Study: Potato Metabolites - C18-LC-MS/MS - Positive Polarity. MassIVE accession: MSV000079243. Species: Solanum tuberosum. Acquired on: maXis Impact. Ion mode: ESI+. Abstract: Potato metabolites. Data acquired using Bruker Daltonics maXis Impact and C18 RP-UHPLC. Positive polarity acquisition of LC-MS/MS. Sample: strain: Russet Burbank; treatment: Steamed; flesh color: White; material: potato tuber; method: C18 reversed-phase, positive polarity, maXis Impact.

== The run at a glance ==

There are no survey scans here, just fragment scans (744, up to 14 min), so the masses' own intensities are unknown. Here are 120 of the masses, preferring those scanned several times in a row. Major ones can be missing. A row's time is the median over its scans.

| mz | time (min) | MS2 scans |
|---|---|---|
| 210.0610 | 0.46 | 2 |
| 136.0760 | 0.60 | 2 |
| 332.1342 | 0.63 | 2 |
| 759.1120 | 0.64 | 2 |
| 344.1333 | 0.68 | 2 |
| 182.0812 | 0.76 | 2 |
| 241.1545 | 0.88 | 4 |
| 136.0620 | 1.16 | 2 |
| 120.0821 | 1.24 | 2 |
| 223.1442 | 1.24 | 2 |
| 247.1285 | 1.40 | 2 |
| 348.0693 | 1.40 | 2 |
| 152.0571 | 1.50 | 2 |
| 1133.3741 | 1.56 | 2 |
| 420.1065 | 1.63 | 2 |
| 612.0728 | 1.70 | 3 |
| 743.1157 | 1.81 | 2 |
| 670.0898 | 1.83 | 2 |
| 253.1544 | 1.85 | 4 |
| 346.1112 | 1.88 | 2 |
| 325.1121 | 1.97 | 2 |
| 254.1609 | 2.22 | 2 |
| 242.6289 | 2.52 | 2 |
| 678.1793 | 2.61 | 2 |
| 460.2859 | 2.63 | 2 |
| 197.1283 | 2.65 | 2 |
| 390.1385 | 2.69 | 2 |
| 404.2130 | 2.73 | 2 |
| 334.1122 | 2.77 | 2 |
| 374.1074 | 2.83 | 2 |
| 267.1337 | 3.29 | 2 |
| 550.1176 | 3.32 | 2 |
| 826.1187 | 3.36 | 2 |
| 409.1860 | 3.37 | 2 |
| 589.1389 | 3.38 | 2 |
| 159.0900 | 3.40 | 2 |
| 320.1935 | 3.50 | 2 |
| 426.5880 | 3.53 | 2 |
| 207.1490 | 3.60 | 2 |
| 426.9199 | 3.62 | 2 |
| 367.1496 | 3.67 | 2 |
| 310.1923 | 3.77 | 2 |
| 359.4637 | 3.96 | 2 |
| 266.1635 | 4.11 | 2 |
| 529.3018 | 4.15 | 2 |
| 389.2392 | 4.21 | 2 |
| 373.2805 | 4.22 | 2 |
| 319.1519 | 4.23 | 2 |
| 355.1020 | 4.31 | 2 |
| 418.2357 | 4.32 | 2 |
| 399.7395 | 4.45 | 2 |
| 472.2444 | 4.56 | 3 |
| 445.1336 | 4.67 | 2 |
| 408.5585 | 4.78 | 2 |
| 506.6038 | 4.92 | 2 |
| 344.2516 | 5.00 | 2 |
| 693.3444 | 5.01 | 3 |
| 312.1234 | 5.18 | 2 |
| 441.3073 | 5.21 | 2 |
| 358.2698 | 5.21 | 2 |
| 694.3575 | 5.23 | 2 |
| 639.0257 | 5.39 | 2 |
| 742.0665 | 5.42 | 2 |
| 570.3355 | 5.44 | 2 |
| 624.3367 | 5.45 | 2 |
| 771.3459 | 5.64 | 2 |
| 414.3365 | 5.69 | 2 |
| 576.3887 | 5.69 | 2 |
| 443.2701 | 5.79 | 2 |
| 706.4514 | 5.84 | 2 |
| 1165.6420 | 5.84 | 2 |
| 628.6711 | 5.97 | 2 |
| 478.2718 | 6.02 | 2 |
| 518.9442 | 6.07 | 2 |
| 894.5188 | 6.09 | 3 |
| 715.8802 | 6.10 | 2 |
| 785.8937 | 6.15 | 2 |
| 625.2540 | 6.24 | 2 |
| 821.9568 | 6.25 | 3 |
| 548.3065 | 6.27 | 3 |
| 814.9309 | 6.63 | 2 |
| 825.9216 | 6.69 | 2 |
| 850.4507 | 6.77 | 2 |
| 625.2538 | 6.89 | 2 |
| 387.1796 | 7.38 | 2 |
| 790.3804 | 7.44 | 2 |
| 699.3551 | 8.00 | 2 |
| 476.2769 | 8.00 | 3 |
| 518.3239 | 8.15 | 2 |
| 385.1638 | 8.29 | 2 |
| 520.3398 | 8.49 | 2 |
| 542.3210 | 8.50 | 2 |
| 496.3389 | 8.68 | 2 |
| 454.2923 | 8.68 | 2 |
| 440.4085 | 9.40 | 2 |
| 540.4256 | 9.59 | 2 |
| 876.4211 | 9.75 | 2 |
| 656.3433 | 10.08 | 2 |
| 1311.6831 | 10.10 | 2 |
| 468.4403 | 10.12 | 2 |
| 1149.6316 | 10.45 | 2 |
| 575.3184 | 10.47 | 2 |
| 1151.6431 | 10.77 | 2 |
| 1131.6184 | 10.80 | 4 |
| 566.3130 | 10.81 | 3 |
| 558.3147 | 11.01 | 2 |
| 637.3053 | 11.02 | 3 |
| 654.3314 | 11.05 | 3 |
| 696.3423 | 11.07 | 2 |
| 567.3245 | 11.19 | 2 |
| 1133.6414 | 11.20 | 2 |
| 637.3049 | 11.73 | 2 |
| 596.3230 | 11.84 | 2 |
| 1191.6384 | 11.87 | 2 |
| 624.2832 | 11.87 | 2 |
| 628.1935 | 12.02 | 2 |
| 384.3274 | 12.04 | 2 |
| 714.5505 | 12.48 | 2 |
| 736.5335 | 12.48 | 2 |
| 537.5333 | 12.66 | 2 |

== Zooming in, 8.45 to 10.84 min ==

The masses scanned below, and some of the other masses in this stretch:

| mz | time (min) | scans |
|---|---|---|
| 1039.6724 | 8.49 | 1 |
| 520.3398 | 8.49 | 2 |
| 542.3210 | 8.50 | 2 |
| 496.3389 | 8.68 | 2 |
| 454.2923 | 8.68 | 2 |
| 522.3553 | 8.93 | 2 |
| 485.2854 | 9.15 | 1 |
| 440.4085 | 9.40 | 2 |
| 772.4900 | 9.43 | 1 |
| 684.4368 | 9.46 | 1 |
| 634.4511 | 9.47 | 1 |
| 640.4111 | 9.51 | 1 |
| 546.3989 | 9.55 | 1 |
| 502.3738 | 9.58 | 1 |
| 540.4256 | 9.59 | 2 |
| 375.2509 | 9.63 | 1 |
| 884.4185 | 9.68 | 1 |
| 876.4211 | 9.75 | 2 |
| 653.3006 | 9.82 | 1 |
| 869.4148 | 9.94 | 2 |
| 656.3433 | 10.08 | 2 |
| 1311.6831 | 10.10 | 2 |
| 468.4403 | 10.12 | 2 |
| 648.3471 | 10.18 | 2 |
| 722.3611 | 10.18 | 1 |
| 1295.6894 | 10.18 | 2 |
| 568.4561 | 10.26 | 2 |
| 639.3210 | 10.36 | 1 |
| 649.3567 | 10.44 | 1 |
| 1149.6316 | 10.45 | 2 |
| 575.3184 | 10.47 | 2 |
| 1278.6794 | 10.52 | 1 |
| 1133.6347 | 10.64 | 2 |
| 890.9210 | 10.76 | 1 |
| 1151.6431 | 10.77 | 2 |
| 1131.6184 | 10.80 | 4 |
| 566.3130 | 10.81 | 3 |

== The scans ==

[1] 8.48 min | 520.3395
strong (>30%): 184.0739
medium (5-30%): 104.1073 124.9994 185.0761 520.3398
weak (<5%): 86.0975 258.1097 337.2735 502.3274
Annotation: Fragments are those of a lysophosphatidylcholine. Mass fits LPC 18:2, C26H50NO7P, as [M+H]+. Double-bond position and branching are not determined.
Fragment ions: m/z 520.3398 C26H51NO7P+ precursor; m/z 502.3274 C26H49NO6P+ loss of H2O; m/z 184.0739 C5H15NO4P+; m/z 124.9994 C2H6O4P+; m/z 104.1073 C5H14NO+

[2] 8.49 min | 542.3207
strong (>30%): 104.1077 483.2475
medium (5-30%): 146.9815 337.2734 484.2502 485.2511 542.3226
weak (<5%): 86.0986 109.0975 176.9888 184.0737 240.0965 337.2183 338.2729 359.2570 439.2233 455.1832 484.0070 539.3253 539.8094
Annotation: Comes out with scan 1, and the two masses fit one molecule, C26H50NO7P, as [M+H]+ there and [M+Na]+ here. So this ion is probably C26H50NNaO7P+.
Fragment ions: m/z 542.3226 C26H50NNaO7P+ precursor; m/z 483.2475 C23H41NaO7P+ loss of C3H9N; m/z 337.2734 C21H37O3+; m/z 146.9815 C2H5NaO4P+; m/z 104.1077 C5H14NO+

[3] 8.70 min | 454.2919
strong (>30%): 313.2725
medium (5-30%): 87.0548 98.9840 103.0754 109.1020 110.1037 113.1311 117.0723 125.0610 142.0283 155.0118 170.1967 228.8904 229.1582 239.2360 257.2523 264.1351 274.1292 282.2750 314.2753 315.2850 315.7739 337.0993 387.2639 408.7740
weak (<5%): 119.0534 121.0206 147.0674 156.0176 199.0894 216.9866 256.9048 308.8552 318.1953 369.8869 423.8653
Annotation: Fragments are those of a lysophosphatidylethanolamine. Mass fits LPE 16:0, C21H44NO7P, as [M+H]+. Branching and the place of the chain on the backbone are not determined.
Fragment ions: m/z 313.2725 C19H37O3+; m/z 264.1351 C11H23NO4P+; m/z 239.2360 C16H31O+; m/z 229.1582 C16H21O+; m/z 109.1020 C8H13+; m/z 103.0754 C5H11O2+; m/z 98.9840 H4O4P+

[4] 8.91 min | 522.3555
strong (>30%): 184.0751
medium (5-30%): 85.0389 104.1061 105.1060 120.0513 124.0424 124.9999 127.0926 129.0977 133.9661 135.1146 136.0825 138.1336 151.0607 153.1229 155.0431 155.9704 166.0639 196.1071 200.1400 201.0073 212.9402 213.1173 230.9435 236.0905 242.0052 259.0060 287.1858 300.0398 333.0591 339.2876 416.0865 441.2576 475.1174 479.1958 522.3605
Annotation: Ion formula C26H53NO7P+; adduct and structure open. (p = 0.98). Likely class: Glycerophospholipids.
Fragment ions: m/z 522.3605 C26H53NO7P+ precursor; m/z 339.2876 C21H39O3+; m/z 236.0905 C12H14NO4+; m/z 184.0751 C12H10NO+; m/z 124.9999 C2H6O4P+; m/z 104.1061 C5H14NO+

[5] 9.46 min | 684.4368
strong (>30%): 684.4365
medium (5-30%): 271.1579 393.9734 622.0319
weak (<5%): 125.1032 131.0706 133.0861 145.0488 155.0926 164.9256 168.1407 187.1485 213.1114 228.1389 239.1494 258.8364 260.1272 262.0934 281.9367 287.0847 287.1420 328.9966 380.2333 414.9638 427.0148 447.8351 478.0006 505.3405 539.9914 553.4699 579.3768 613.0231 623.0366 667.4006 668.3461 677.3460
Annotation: Low-mass fragments fit 133.0861 C6H13O3+, 131.0706 C6H11O3+.

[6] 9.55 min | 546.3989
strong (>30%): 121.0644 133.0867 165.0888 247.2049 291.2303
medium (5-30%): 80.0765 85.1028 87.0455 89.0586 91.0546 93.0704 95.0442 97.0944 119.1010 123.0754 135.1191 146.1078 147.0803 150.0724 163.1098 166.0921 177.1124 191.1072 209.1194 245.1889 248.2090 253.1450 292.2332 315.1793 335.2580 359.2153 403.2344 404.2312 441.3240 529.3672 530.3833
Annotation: Ion formula C29H56NO8+; adduct and structure open. (p = 1.00). Likely class: Benzene and substituted derivatives.
Fragment ions: m/z 441.3240 C28H43NO3+•; m/z 403.2344 C20H35O8+; m/z 315.1793 C16H27O6+; m/z 291.2303 C19H31O2+; m/z 253.1450 C17H19NO+•; m/z 247.2049 C17H27O+; m/z 245.1889 C17H25O+; m/z 209.1194 C15H15N+•; m/z 191.1072 C12H15O2+; m/z 147.0803 C10H11O+; m/z 121.0644 C8H9O+; m/z 93.0704 C7H9+; m/z 91.0546 C7H7+

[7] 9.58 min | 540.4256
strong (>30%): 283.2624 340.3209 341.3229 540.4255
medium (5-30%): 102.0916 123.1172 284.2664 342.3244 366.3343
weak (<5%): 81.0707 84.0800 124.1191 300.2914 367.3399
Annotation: Likely formula C31H57NO6 ([M+H]+, ion C31H58NO6+). (p = 0.81). Likely class: Fatty Acyls.
Chance of each structure for C31H57NO6 [M+H]+: 23% CCCCCCCCCCCCCCCC(=O)OCCN1C(C)(C)CC(OC(=O)CCC(=O)O)CC1(C)C (in silico); 77% not listed
Fragment ions: m/z 540.4255 C31H58NO6+ precursor; m/z 366.3343 C23H44NO2+; m/z 340.3209 C21H42NO2+; m/z 283.2624 C18H35O2+; m/z 123.1172 C9H15+; m/z 102.0916 C5H12NO+

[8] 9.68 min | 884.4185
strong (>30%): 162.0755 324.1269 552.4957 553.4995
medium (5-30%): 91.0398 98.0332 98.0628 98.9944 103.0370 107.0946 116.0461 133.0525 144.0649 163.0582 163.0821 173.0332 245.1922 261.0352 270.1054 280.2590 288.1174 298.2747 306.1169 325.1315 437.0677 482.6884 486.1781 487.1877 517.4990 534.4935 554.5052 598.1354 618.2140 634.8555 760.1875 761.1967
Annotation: Low-mass fragments fit 144.0649 C6H10NO3+, 91.0398 C3H7O3+.

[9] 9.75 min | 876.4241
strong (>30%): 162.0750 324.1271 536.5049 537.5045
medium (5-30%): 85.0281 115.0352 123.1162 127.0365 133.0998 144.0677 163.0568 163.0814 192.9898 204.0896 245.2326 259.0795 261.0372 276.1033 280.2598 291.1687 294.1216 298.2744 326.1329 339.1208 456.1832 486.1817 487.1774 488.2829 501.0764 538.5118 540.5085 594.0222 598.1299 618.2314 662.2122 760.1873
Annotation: Low-mass fragments fit 123.1162 C9H15+, 85.0281 C4H5O2+.

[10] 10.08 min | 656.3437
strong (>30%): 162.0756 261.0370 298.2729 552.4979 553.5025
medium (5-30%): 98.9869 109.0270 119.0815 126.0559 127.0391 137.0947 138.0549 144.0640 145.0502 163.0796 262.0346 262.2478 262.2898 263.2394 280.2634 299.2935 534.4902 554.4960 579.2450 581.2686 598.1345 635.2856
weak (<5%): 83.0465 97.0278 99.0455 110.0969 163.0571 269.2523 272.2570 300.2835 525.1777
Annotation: Low-mass fragments fit 127.0391 C6H7O3+, 119.0815 C4H11N2O2+.

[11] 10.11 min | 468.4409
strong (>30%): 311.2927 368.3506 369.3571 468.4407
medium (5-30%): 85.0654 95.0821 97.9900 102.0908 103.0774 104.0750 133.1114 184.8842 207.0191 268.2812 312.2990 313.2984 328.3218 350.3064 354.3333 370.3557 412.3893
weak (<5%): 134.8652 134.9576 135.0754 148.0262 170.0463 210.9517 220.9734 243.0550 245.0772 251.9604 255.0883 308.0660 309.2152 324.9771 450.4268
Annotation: Best ion formula, uncertain: C29H58NO3+. A better scan would help confirm this. (p = 0.89).
Chance of each structure for C29H57NO3 [M+H]+: 16% CCCCCCCCCCCCCCCCCC(=O)OCCN1C(C)(C)CC(O)CC1(C)C; 84% not listed
Fragment ions: m/z 468.4407 C29H58NO3+ precursor; m/z 368.3506 C23H46NO2+; m/z 328.3218 C20H42NO2+; m/z 311.2927 C20H39O2+; m/z 102.0908 C5H12NO+; m/z 85.0654 C5H9O+

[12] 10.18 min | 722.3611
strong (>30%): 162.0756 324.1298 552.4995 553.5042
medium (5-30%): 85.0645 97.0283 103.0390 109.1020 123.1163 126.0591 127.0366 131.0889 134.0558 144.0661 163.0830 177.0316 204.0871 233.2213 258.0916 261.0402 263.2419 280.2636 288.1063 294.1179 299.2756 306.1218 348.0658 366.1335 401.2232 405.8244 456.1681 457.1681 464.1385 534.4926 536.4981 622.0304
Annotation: Low-mass fragments fit 144.0661 C6H10NO3+, 123.1163 C9H15+, 109.1020 C8H13+, 103.0390 C4H7O3+.

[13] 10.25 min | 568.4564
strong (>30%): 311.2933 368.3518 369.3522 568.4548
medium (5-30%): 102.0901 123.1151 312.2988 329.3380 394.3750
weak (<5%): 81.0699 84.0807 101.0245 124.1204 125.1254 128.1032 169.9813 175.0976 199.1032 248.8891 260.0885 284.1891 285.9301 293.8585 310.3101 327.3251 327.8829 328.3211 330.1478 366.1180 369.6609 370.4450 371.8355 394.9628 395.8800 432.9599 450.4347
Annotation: Likely formula C33H61NO6 ([M+H]+, ion C33H62NO6+). A better scan would help confirm this. (p = 0.79).
Chance of each structure for C33H61NO6 [M+H]+: 15% CCCCCCCCCCCCCCCCCC(=O)OCCN1C(C)(C)CC(OC(=O)CCC(=O)O)CC1(C)C (in silico); 85% not listed
Fragment ions: m/z 568.4548 C33H62NO6+ precursor; m/z 368.3518 C23H46NO2+; m/z 328.3211 C20H42NO2+; m/z 311.2933 C20H39O2+; m/z 84.0807 C5H10N+; m/z 81.0699 C6H9+

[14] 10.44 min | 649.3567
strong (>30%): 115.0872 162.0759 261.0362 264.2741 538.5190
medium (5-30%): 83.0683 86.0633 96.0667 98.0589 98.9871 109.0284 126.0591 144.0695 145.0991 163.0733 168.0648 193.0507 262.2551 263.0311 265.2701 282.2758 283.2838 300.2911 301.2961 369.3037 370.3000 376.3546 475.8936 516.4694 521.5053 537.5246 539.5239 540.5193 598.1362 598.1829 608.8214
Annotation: Low-mass fragments fit 115.0872 C5H11N2O+.

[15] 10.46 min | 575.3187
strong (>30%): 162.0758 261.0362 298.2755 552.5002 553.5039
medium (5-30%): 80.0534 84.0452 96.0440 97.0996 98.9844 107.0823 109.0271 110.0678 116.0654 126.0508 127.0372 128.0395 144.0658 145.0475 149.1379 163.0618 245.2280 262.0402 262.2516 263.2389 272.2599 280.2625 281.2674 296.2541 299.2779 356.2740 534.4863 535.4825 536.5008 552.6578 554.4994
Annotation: Low-mass fragments fit 144.0658 C6H10NO3+, 84.0452 C4H6NO+.

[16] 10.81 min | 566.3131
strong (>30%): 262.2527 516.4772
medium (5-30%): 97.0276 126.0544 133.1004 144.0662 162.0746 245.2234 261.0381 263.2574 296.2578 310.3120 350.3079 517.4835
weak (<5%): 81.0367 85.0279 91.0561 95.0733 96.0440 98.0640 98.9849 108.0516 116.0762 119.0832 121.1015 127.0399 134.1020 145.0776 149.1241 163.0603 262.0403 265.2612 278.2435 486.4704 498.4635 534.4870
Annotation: Low-mass fragments fit 144.0662 C6H10NO3+, 133.1004 C10H13+.

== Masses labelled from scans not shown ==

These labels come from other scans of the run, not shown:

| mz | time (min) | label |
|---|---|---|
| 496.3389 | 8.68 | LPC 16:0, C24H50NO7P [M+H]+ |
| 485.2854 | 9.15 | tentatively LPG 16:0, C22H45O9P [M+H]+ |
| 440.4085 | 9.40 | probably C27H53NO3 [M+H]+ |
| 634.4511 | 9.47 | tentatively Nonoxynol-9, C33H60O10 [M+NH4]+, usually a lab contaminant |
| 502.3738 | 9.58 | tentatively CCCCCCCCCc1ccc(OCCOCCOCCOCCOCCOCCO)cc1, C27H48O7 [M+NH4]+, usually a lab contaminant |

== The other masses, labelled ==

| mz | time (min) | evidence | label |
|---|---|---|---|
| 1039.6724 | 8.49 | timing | probably [2M+H]+ of the molecule that gives 520.3398 (LPC 18:2) |
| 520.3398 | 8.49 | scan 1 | LPC 18:2, C26H50NO7P [M+H]+ |
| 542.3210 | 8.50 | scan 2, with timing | probably [M+Na]+ of the molecule that gives 520.3398 (LPC 18:2) |
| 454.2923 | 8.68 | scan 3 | LPE 16:0, C21H44NO7P [M+H]+ |
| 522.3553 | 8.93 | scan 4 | C26H53NO7P+ |
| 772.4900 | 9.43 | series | likely a PEG-type polymer or detergent, one of a series with steps of C2H4O |
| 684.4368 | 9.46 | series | likely a PEG-type polymer or detergent, one of a series with steps of C2H4O |
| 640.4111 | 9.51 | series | likely a PEG-type polymer or detergent, one of a series with steps of C2H4O |
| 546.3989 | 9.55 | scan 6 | C29H56NO8+, in a PEG-type series, so probably a contaminant |
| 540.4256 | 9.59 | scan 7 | probably C31H57NO6 [M+H]+ |
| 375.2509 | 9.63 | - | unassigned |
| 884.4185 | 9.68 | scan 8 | unassigned |
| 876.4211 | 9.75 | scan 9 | unassigned |
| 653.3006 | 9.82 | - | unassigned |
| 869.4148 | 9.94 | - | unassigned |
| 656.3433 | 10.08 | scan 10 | unassigned |
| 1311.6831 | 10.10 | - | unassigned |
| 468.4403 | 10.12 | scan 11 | tentatively C29H58NO3+ |
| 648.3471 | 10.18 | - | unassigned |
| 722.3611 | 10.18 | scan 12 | unassigned |
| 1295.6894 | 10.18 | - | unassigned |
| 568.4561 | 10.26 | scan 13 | probably C33H61NO6 [M+H]+ |
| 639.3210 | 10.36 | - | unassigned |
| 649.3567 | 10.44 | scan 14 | unassigned |
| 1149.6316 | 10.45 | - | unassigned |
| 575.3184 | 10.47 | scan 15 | unassigned |
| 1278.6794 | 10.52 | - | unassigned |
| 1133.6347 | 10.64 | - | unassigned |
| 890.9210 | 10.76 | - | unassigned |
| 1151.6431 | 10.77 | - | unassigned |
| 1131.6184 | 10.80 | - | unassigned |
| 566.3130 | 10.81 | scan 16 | unassigned |

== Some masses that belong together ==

- At 8.49 min, 3 masses probably come from one molecule, LPC 18:2 (C26H50NO7P): 520.3398 [M+H]+, 542.3210 [M+Na]+ and 1039.6724 [2M+H]+.